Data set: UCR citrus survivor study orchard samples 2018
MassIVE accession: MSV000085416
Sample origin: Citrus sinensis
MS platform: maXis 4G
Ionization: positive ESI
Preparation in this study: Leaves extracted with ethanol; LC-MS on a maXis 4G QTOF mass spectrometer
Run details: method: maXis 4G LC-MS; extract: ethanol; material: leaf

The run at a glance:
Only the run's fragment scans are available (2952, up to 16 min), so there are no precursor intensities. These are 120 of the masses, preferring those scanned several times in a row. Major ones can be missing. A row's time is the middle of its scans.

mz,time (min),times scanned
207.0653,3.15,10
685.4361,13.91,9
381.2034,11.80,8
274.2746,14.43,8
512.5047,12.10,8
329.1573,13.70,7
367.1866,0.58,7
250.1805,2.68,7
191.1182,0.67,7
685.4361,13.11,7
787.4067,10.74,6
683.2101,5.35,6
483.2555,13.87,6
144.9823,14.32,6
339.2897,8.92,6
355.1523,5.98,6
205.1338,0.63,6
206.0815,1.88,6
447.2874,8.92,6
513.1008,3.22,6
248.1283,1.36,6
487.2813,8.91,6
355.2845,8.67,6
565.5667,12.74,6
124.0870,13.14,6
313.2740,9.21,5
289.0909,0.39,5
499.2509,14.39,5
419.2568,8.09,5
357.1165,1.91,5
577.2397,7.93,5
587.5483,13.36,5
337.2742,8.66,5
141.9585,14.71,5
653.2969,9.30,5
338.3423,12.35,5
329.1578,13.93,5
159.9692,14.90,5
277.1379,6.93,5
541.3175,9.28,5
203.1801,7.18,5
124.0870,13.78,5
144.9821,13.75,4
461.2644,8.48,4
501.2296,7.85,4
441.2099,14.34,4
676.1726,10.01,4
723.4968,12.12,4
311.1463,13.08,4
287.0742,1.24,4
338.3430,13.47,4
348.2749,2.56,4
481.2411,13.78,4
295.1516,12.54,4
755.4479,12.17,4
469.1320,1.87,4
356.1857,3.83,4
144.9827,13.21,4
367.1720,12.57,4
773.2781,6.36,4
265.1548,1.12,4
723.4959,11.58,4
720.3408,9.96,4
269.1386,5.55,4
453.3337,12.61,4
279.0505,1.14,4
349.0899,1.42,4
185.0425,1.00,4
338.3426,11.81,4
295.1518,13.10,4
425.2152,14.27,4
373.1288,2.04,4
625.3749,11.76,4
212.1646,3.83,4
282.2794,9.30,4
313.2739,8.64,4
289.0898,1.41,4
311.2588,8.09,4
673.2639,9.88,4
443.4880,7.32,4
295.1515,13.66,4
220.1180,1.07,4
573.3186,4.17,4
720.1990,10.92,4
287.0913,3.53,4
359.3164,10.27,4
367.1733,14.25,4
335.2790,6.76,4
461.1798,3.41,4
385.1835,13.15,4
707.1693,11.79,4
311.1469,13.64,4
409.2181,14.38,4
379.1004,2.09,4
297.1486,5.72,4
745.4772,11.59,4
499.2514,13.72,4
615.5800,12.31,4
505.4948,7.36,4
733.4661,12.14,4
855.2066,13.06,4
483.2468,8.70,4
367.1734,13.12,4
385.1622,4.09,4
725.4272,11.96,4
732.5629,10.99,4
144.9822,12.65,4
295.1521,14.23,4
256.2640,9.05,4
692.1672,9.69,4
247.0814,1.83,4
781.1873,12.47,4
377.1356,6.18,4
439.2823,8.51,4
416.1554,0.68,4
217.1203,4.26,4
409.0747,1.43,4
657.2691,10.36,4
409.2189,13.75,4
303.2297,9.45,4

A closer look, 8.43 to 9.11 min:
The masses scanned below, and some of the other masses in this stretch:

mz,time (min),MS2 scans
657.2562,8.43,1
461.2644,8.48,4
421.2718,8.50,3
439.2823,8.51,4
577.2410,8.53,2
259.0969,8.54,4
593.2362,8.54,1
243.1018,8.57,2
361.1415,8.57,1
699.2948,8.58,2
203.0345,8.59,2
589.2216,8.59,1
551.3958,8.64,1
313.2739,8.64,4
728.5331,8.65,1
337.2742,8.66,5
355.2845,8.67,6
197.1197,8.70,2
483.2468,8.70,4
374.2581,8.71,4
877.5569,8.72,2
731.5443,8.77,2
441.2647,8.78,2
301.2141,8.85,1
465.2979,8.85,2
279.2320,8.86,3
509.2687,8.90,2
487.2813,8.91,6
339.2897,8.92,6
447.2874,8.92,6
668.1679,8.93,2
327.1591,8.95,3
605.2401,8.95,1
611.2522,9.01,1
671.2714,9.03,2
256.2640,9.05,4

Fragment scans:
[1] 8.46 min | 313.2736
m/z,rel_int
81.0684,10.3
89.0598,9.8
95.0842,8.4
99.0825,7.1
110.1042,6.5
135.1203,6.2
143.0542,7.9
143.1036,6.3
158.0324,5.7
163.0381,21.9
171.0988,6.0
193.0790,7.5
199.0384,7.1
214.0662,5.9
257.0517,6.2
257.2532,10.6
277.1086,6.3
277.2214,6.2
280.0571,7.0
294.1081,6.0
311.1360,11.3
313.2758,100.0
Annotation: Low-mass fragments fit 89.0598 C4H9O2+.

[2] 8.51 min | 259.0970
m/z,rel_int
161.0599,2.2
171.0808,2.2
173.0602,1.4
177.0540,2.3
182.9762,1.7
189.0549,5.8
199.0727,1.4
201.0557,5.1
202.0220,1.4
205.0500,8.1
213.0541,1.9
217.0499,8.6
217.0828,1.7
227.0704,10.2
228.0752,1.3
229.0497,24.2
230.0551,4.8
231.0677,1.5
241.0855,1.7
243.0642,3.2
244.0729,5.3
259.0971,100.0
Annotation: The ion is C15H15O4+. (p = 1.00). Likely class: Coumarins and derivatives.
Peaks:
m/z 161.0599 C10H9O2+ loss of C5H6O2
m/z 171.0808 C12H11O+ loss of C3H4O3
m/z 173.0602 C11H9O2+ loss of C4H6O2
m/z 177.0540 C10H9O3+ loss of C5H6O
m/z 189.0549 C11H9O3+ loss of C4H6O
m/z 205.0500 C11H9O4+ loss of C4H6
m/z 213.0541 C13H9O3+ loss of C2H6O
m/z 217.0499 C12H9O4+ loss of C3H6
m/z 227.0704 C14H11O3+ loss of CH4O
m/z 229.0497 C13H9O4+ loss of C2H6
m/z 241.0855 C15H13O3+ loss of H2O
m/z 243.0642 C14H11O4+ loss of CH4
m/z 244.0729 C14H12O4+•
m/z 259.0971 precursor

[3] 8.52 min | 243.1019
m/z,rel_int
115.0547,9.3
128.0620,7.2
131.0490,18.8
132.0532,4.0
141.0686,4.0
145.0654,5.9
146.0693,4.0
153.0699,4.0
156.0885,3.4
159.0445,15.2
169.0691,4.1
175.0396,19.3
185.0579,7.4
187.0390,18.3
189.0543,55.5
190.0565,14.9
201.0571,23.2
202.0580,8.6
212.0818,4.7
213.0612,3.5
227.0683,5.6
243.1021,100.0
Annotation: The ion is C15H15O3+. (p = 1.00). Likely class: Coumarins and derivatives.
Peaks:
m/z 115.0547 C9H7+ loss of C6H8O3
m/z 128.0620 C10H8+•
m/z 131.0490 C9H7O+ loss of C6H8O2
m/z 145.0654 C10H9O+ loss of C5H6O2
m/z 153.0699 C12H9+ loss of C3H6O3
m/z 159.0445 C10H7O2+ loss of C5H8O
m/z 175.0396 C10H7O3+ loss of C5H8
m/z 187.0390 C11H7O3+ loss of C4H8
m/z 189.0543 C11H9O3+ loss of C4H6
m/z 243.1021 precursor

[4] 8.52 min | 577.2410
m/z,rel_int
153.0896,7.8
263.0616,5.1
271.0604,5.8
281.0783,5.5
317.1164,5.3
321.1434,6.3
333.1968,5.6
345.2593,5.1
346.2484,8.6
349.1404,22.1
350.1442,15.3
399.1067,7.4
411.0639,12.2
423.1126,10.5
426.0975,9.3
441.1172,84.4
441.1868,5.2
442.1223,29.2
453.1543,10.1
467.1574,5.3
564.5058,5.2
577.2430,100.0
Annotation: Best ion formula, uncertain: C31H38NaO9+. (p = 0.83).
Peaks:
m/z 271.0604 C15H11O5+
m/z 281.0783 C15H14NaO4+
m/z 317.1164 C21H17O3+
m/z 349.1404 C20H22NaO4+
m/z 399.1067 C21H19O8+ loss of C10H19NaO
m/z 441.1868 C23H30NaO7+ loss of C8H8O2
m/z 453.1543 C25H25O8+ loss of C6H13NaO
m/z 577.2430 precursor

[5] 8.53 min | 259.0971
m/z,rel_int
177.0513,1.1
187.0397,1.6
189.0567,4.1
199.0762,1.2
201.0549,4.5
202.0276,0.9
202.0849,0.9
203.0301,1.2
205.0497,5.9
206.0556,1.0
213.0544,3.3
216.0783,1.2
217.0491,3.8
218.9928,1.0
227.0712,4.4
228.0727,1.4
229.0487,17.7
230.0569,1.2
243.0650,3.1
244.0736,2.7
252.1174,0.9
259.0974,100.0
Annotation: The ion is C15H15O4+. (p = 1.00). Likely class: Coumarins and derivatives.
Peaks:
m/z 187.0397 C11H7O3+ loss of C4H8O
m/z 199.0762 C13H11O2+ loss of C2H4O2
m/z 201.0549 C12H9O3+ loss of C3H6O
m/z 205.0497 C11H9O4+ loss of C4H6
m/z 213.0544 C13H9O3+ loss of C2H6O
m/z 217.0491 C12H9O4+ loss of C3H6
m/z 229.0487 C13H9O4+ loss of C2H6
m/z 243.0650 C14H11O4+ loss of CH4
m/z 244.0736 C14H12O4+•
m/z 259.0974 precursor

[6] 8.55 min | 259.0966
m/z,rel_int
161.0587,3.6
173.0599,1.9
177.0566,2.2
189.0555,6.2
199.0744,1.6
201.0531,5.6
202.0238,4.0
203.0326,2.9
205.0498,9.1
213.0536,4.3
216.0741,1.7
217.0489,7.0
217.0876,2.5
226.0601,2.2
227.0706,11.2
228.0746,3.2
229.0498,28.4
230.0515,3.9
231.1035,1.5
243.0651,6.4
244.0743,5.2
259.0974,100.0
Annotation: Neutral losses: CH4O to 227.0706, C3H6 to 217.0489, C2H6O to 213.0536, C4H8 to 203.0326. Candidate ion formulas, none certain: C15H15O4+ 0.92. The first would be C15H14O4 as [M+H]+. If C15H15O4+: assigned ions: 243.0651 C14H11O4+, 229.0498 C13H9O4+, 227.0706 C14H11O3+, 217.0489 C12H9O4+, 213.0536 C13H9O3+, 205.0498 C11H9O4+, 199.0744 C13H11O2+, 173.0599 C11H9O2+, 161.0587 C10H9O2+. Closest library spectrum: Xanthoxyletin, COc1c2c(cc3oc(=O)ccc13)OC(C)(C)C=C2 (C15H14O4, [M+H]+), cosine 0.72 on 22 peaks; too weak to name it.

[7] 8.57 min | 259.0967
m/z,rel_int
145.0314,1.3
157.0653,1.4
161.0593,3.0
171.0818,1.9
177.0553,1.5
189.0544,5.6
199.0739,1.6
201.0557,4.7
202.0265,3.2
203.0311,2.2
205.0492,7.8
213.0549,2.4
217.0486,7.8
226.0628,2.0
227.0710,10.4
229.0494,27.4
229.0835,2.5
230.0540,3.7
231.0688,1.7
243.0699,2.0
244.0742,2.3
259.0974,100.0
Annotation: C15H15O4+; most likely C15H14O4 as [M+H]+. No structure assigned. (p = 0.90). Likely class: Coumarins and derivatives.
Possible structures for C15H14O4 [M+H]+ (probability):
Xanthoxyletin, COc1c2c(cc3oc(=O)ccc13)OC(C)(C)C=C2 (0.24)
5-Methoxyseselin, COc1cc2c(c3oc(=O)ccc13)C=CC(C)(C)O2 (0.07)
something else (0.69)
Peaks:
m/z 157.0653 C11H9O+ loss of C4H6O3
m/z 161.0593 C10H9O2+ loss of C5H6O2
m/z 177.0553 C10H9O3+ loss of C5H6O
m/z 189.0544 C11H9O3+ loss of C4H6O
m/z 202.0265 C11H6O4+•
m/z 205.0492 C11H9O4+ loss of C4H6
m/z 213.0549 C13H9O3+ loss of C2H6O
m/z 217.0486 C12H9O4+ loss of C3H6
m/z 227.0710 C14H11O3+ loss of CH4O
m/z 229.0494 C13H9O4+ loss of C2H6
m/z 259.0974 precursor

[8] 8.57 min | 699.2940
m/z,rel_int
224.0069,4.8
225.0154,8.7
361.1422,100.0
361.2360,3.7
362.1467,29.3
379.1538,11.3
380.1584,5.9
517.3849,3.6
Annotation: The ion is C42H44NaO8+. (p = 0.98). Likely class: Prenol lipids.
Peaks:
m/z 225.0154 C11H6NaO4+
m/z 379.1538 C23H23O5+

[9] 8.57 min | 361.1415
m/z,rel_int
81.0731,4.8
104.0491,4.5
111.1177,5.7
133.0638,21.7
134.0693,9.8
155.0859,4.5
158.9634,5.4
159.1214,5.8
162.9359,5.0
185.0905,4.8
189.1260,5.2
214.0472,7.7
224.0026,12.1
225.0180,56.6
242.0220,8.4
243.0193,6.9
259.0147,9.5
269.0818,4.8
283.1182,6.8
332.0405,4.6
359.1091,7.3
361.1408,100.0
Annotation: C21H22NaO4+; most likely C21H22O4 as [M+Na]+. No structure assigned. (p = 0.90).
Possible structures for C21H22O4 [M+Na]+ (probability):
8-geranyloxypsoralen, CC(C)=CCCC(C)=CCOc1c2occc2cc2ccc(=O)oc12 (0.26)
Bergamottin, CC(C)=CCCC(C)=CCOc1c2ccoc2cc2oc(=O)ccc12 (0.06)
CC1=C(COc2c3occc3cc3ccc(=O)oc23)CC(C)(C)CC1 (0.05)
C=C(C)CCCC(C)=CCOc1c2occc2cc2ccc(=O)oc12 (in silico) (0.04)
something else (0.59)
Peaks:
m/z 133.0638 C9H9O+
m/z 155.0859 C12H11+
m/z 269.0818 C16H13O4+ loss of C5H9Na
m/z 361.1408 precursor

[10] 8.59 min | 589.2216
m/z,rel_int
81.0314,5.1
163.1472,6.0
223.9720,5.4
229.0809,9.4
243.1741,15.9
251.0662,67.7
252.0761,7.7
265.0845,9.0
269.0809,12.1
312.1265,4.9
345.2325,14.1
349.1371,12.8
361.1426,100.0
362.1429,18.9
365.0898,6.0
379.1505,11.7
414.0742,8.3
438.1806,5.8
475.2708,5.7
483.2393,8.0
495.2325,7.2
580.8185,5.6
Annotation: Low-mass fragments fit 163.1472 C12H19+. Candidate ion formulas, none certain: C29H37N2O9S+ 0.24.

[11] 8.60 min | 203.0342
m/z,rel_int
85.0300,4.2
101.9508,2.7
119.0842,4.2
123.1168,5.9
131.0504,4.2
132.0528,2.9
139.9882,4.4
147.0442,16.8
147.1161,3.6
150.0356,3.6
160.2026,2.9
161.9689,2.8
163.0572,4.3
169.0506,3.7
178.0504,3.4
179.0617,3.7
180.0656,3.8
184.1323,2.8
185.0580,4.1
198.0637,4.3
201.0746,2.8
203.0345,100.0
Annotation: Best ion formula, uncertain: C11H7O4+.

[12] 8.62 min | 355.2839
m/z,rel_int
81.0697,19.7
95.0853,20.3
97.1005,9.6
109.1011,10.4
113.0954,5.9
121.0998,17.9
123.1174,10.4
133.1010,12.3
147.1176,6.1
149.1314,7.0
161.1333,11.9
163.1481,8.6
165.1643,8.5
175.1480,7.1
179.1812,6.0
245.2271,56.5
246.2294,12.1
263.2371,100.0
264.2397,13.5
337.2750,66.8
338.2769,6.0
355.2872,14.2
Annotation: MG 18:2, C21H38O4, [M+H]+ (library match). Class: monoacylglycerol.
Peaks:
m/z 81.0697 C6H9+
m/z 95.0853 C7H11+
m/z 97.1005 C7H13+
m/z 109.1011 C8H13+
m/z 113.0954 C7H13O+
m/z 123.1174 C9H15+
m/z 133.1010 C10H13+
m/z 147.1176 C11H15+
m/z 149.1314 C11H17+
m/z 161.1333 C12H17+
m/z 163.1481 C12H19+ loss of C9H20O4
m/z 165.1643 C12H21+ loss of C9H18O4
m/z 175.1480 C13H19+
m/z 245.2271 C18H29+
m/z 263.2371 C18H31O+ loss of C3H8O3
m/z 337.2750 C21H37O3+ loss of H2O
m/z 355.2872 precursor

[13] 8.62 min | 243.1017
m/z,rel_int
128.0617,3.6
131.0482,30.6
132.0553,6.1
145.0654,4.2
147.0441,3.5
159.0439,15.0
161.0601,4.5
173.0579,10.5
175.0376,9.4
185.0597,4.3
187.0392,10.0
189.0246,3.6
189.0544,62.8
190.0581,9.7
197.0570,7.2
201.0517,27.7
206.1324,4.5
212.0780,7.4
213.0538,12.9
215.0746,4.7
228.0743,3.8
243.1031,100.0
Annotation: Neutral losses: C4H8 to 187.0392.

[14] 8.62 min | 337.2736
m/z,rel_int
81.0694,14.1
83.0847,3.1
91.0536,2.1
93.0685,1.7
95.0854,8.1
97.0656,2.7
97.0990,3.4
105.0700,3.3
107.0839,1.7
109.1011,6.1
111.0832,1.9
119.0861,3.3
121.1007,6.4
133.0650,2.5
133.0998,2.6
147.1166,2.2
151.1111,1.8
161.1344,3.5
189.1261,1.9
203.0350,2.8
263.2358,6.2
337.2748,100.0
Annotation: Elutes with scan 12, and the two masses fit one molecule, C21H38O4, as [M+H]+ there and [M+H-H2O]+ here. So this ion is probably C21H37O3+.
Peaks:
m/z 81.0694 C6H9+
m/z 83.0847 C6H11+
m/z 91.0536 C7H7+
m/z 95.0854 C7H11+
m/z 97.0656 C6H9O+
m/z 105.0700 C8H9+
m/z 109.1011 C8H13+
m/z 119.0861 C9H11+
m/z 121.1007 C9H13+
m/z 133.0650 C9H9O+
m/z 147.1166 C11H15+ loss of C10H22O3
m/z 151.1111 C10H15O+ loss of C11H22O2
m/z 263.2358 C18H31O+ loss of C3H6O2
m/z 337.2748 precursor

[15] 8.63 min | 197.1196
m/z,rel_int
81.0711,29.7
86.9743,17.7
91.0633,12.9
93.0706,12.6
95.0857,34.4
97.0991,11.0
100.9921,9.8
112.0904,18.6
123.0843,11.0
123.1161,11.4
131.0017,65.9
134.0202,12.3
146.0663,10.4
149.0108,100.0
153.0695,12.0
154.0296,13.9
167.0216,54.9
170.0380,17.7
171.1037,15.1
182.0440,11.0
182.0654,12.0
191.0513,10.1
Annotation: Low-mass fragments fit 93.0706 C7H9+.

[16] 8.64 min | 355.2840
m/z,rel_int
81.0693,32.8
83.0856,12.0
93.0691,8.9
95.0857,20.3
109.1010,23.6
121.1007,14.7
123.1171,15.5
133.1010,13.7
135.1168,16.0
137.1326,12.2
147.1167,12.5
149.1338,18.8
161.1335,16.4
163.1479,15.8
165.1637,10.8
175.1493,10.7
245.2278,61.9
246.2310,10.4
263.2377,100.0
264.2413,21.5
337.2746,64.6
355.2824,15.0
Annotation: MG 18:2, C21H38O4, [M+H]+ (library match).
Peaks:
m/z 81.0693 C6H9+
m/z 83.0856 C6H11+
m/z 93.0691 C7H9+
m/z 95.0857 C7H11+
m/z 109.1010 C8H13+
m/z 121.1007 C9H13+
m/z 123.1171 C9H15+
m/z 133.1010 C10H13+
m/z 135.1168 C10H15+
m/z 137.1326 C10H17+
m/z 147.1167 C11H15+
m/z 163.1479 C12H19+ loss of C9H20O4
m/z 165.1637 C12H21+ loss of C9H18O4
m/z 263.2377 C18H31O+ loss of C3H8O3
m/z 337.2746 C21H37O3+ loss of H2O
m/z 355.2824 precursor

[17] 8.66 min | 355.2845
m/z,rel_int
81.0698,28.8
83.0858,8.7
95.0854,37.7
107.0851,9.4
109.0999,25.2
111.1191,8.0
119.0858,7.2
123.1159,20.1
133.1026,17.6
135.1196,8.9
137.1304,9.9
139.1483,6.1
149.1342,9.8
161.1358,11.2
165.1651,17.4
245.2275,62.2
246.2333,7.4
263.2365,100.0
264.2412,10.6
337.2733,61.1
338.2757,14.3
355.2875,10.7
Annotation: MG 18:2, C21H38O4, [M+H]+ (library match).
Peaks:
m/z 81.0698 C6H9+
m/z 83.0858 C6H11+
m/z 95.0854 C7H11+
m/z 107.0851 C8H11+
m/z 119.0858 C9H11+
m/z 123.1159 C9H15+
m/z 263.2365 C18H31O+ loss of C3H8O3
m/z 337.2733 C21H37O3+ loss of H2O
m/z 355.2875 precursor

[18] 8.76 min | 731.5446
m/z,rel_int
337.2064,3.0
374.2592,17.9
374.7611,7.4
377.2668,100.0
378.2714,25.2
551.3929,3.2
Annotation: The ion is C42H76NaO8+. (p = 0.99)

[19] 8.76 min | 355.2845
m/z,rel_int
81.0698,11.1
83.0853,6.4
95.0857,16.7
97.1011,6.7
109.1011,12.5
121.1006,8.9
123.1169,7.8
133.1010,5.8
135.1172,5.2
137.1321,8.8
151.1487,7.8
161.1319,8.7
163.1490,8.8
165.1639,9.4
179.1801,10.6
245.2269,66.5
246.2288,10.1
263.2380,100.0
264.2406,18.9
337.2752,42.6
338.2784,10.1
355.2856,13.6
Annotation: MG 18:2, C21H38O4, [M+H]+ (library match). (monoacylglycerol).
Peaks:
m/z 81.0698 C6H9+
m/z 83.0853 C6H11+
m/z 95.0857 C7H11+
m/z 97.1011 C7H13+
m/z 109.1011 C8H13+
m/z 121.1006 C9H13+
m/z 123.1169 C9H15+
m/z 133.1010 C10H13+
m/z 135.1172 C10H15+
m/z 137.1321 C10H17+
m/z 151.1487 C11H19+
m/z 161.1319 C12H17+
m/z 165.1639 C12H21+ loss of C9H18O4
m/z 179.1801 C13H23+ loss of C8H16O4
m/z 245.2269 C18H29+
m/z 263.2380 C18H31O+ loss of C3H8O3
m/z 355.2856 precursor

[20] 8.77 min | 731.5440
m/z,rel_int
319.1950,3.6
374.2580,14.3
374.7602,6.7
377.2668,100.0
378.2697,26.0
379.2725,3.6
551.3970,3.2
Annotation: Lipid MG 18:2 (C21H38O4, [2M+Na]+); chains and positions are not fixed. Another ion of the same compound would help confirm this. (p = 0.91)

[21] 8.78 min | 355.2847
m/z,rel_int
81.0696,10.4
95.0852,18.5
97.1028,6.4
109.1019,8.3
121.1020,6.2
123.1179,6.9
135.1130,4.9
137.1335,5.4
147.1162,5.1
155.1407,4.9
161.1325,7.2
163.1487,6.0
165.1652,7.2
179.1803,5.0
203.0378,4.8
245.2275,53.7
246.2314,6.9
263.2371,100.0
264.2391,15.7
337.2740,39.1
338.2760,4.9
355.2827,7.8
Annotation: C21H38O4, seen as [M+H]+: MG 18:2. Belongs to monoacylglycerol.
Peaks:
m/z 81.0696 C6H9+
m/z 95.0852 C7H11+
m/z 109.1019 C8H13+
m/z 121.1020 C9H13+
m/z 147.1162 C11H15+
m/z 161.1325 C12H17+
m/z 163.1487 C12H19+ loss of C9H20O4
m/z 263.2371 C18H31O+ loss of C3H8O3
m/z 337.2740 C21H37O3+ loss of H2O
m/z 355.2827 precursor

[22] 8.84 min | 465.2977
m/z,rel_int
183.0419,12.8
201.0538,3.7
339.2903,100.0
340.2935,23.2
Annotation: C23H46O7P+; most likely C23H45O7P as [M+H]+. No structure assigned. (p = 0.99). Likely class: Glycerophospholipids.
Possible structures for C23H45O7P [M+H]+ (probability):
CCCCCCCCC=CCCCCCCCC(=O)OCC(O)COP(=O)(O)OCC (0.48)
CCCCCCCCC=CCCCCCCCC(=O)OCC(O)COP(=O)(OC)OC (0.19)
something else (0.33)
Peaks:
m/z 183.0419 C5H12O5P+
m/z 339.2903 C21H39O3+ loss of C2H7O4P

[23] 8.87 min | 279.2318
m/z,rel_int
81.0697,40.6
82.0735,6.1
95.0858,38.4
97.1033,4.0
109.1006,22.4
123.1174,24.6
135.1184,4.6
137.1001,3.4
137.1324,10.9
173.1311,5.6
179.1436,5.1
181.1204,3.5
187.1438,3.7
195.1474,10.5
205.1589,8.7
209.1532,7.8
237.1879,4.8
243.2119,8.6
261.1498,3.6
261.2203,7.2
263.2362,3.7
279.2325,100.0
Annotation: The ion is C18H31O2+. (p = 1.00). Likely class: Fatty Acyls.
Peaks:
m/z 81.0697 C6H9+ loss of C12H22O2
m/z 95.0858 C7H11+ loss of C11H20O2
m/z 109.1006 C8H13+ loss of C10H18O2
m/z 123.1174 C9H15+ loss of C9H16O2
m/z 137.1324 C10H17+ loss of C8H14O2
m/z 179.1436 C12H19O+ loss of C6H12O
m/z 205.1589 C14H21O+ loss of C4H10O
m/z 209.1532 C13H21O2+ loss of C5H10
m/z 261.2203 C18H29O+ loss of H2O
m/z 279.2325 precursor

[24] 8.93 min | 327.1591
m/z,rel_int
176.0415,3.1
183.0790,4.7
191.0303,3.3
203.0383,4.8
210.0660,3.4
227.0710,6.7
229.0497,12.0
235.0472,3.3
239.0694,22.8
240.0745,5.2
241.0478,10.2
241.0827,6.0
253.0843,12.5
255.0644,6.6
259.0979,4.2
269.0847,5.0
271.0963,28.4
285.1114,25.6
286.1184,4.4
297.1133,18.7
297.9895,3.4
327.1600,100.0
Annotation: C20H23O4+; most likely C20H22O4 as [M+H]+. No structure assigned. (p = 0.91).
Possible structures for C20H22O4 [M+H]+ (probability):
Dentatin, C=CC(C)(C)c1c2c(c(OC)c3ccc(=O)oc13)C=CC(C)(C)O2 (0.28)
C=CC(C)(C)c1c(OC)c2c(c3ccc(=O)oc13)OC(C)(C)C=C2 (0.17)
something else (0.55)
Peaks:
m/z 227.0710 C14H11O3+ loss of C6H12O
m/z 229.0497 C13H9O4+ loss of C7H14
m/z 239.0694 C15H11O3+ loss of C5H12O
m/z 255.0644 C15H11O4+ loss of C5H12
m/z 271.0963 C16H15O4+ loss of C4H8
m/z 285.1114 C17H17O4+ loss of C3H6
m/z 286.1184 C17H18O4+•
m/z 297.1133 C18H17O4+ loss of C2H6

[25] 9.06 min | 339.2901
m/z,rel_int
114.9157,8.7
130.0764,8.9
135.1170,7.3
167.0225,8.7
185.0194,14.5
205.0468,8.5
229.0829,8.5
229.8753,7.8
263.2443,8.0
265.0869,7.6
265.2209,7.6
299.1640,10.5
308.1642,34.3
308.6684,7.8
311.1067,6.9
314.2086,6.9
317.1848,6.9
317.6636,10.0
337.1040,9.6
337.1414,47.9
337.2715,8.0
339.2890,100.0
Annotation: The ion is C21H39O3+. A better scan would help confirm this. Some main peaks are unassigned, so the spectrum may be mixed.

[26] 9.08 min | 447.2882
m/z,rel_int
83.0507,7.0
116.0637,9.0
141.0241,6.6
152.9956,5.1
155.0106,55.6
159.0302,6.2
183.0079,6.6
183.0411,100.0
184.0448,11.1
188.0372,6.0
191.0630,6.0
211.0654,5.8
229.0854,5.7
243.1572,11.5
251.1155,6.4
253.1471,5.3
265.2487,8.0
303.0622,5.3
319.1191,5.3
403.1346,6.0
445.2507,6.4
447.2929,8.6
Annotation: Best ion formula, uncertain: C23H44O6P+. Another ion of the same compound would help confirm this. (p = 0.58).
Peaks:
m/z 155.0106 C3H8O5P+
m/z 183.0411 C5H12O5P+

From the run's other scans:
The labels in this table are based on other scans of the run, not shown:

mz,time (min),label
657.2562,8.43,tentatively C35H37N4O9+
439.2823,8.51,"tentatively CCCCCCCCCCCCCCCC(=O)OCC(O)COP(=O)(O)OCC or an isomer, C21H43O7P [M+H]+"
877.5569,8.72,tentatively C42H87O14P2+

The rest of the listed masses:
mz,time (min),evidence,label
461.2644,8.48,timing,probably [M+Na]+ of the molecule that gives 439.2823 (tentatively CCCCCCCCCCCCCCCC(=O)OCC(O)COP(=O)(O)OCC or an isomer)
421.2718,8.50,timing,probably [M+H-H2O]+ of the molecule that gives 439.2823 (tentatively CCCCCCCCCCCCCCCC(=O)OCC(O)COP(=O)(O)OCC or an isomer)
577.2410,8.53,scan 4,tentatively C31H38NaO9+
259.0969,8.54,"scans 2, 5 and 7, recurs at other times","probably C15H14O4 [M+H]+ (perhaps background, or a peak's tail)"
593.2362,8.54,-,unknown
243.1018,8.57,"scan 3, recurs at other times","C15H15O3+ (perhaps background, or a peak's tail)"
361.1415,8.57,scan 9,probably C21H22O4 [M+Na]+
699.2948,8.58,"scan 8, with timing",probably [2M+Na]+ of the molecule that gives 361.1415 (C21H22O4)
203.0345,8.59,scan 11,tentatively C11H7O4+
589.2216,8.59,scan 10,unknown
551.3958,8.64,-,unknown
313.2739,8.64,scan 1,unknown
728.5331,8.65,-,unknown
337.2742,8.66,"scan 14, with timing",probably [M+H-H2O]+ of the molecule that gives 355.2845 (putatively MG 18:2)
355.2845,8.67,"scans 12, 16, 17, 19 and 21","putatively MG 18:2, C21H38O4 [M+H]+"
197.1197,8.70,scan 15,unknown
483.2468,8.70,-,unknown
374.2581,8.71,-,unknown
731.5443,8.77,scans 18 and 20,"likely MG 18:2, C21H38O4 [2M+Na]+"
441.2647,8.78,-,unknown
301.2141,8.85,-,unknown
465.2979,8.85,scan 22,probably C23H45O7P [M+H]+
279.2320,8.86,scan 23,C18H31O2+
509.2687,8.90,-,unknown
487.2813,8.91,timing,probably [M+Na]+ of the molecule that gives 465.2979 (C23H45O7P)
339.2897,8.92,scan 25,probably C21H39O3+ (the spectrum may be mixed)
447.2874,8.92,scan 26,tentatively C23H44O6P+
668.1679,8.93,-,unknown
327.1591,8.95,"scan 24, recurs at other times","probably C20H22O4 [M+H]+ (perhaps background, or a peak's tail)"
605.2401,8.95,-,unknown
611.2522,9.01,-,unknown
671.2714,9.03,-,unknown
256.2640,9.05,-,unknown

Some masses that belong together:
- At 8.51 min, 3 masses probably come from one molecule, tentatively CCCCCCCCCCCCCCCC(=O)OCC(O)COP(=O)(O)OCC or an isomer (C21H43O7P): 439.2823 [M+H]+, 461.2644 [M+Na]+ and 421.2718 [M+H-H2O]+.
- At 8.57 min, 2 masses probably come from one molecule, C21H22O4: 361.1415 [M+Na]+ and 699.2948 [2M+Na]+.
- At 8.67 min, 2 masses probably come from one molecule, putatively MG 18:2 (C21H38O4): 355.2845 [M+H]+ and 337.2742 [M+H-H2O]+.
- At 8.85 min, 2 masses probably come from one molecule, C23H45O7P: 465.2979 [M+H]+ and 487.2813 [M+Na]+.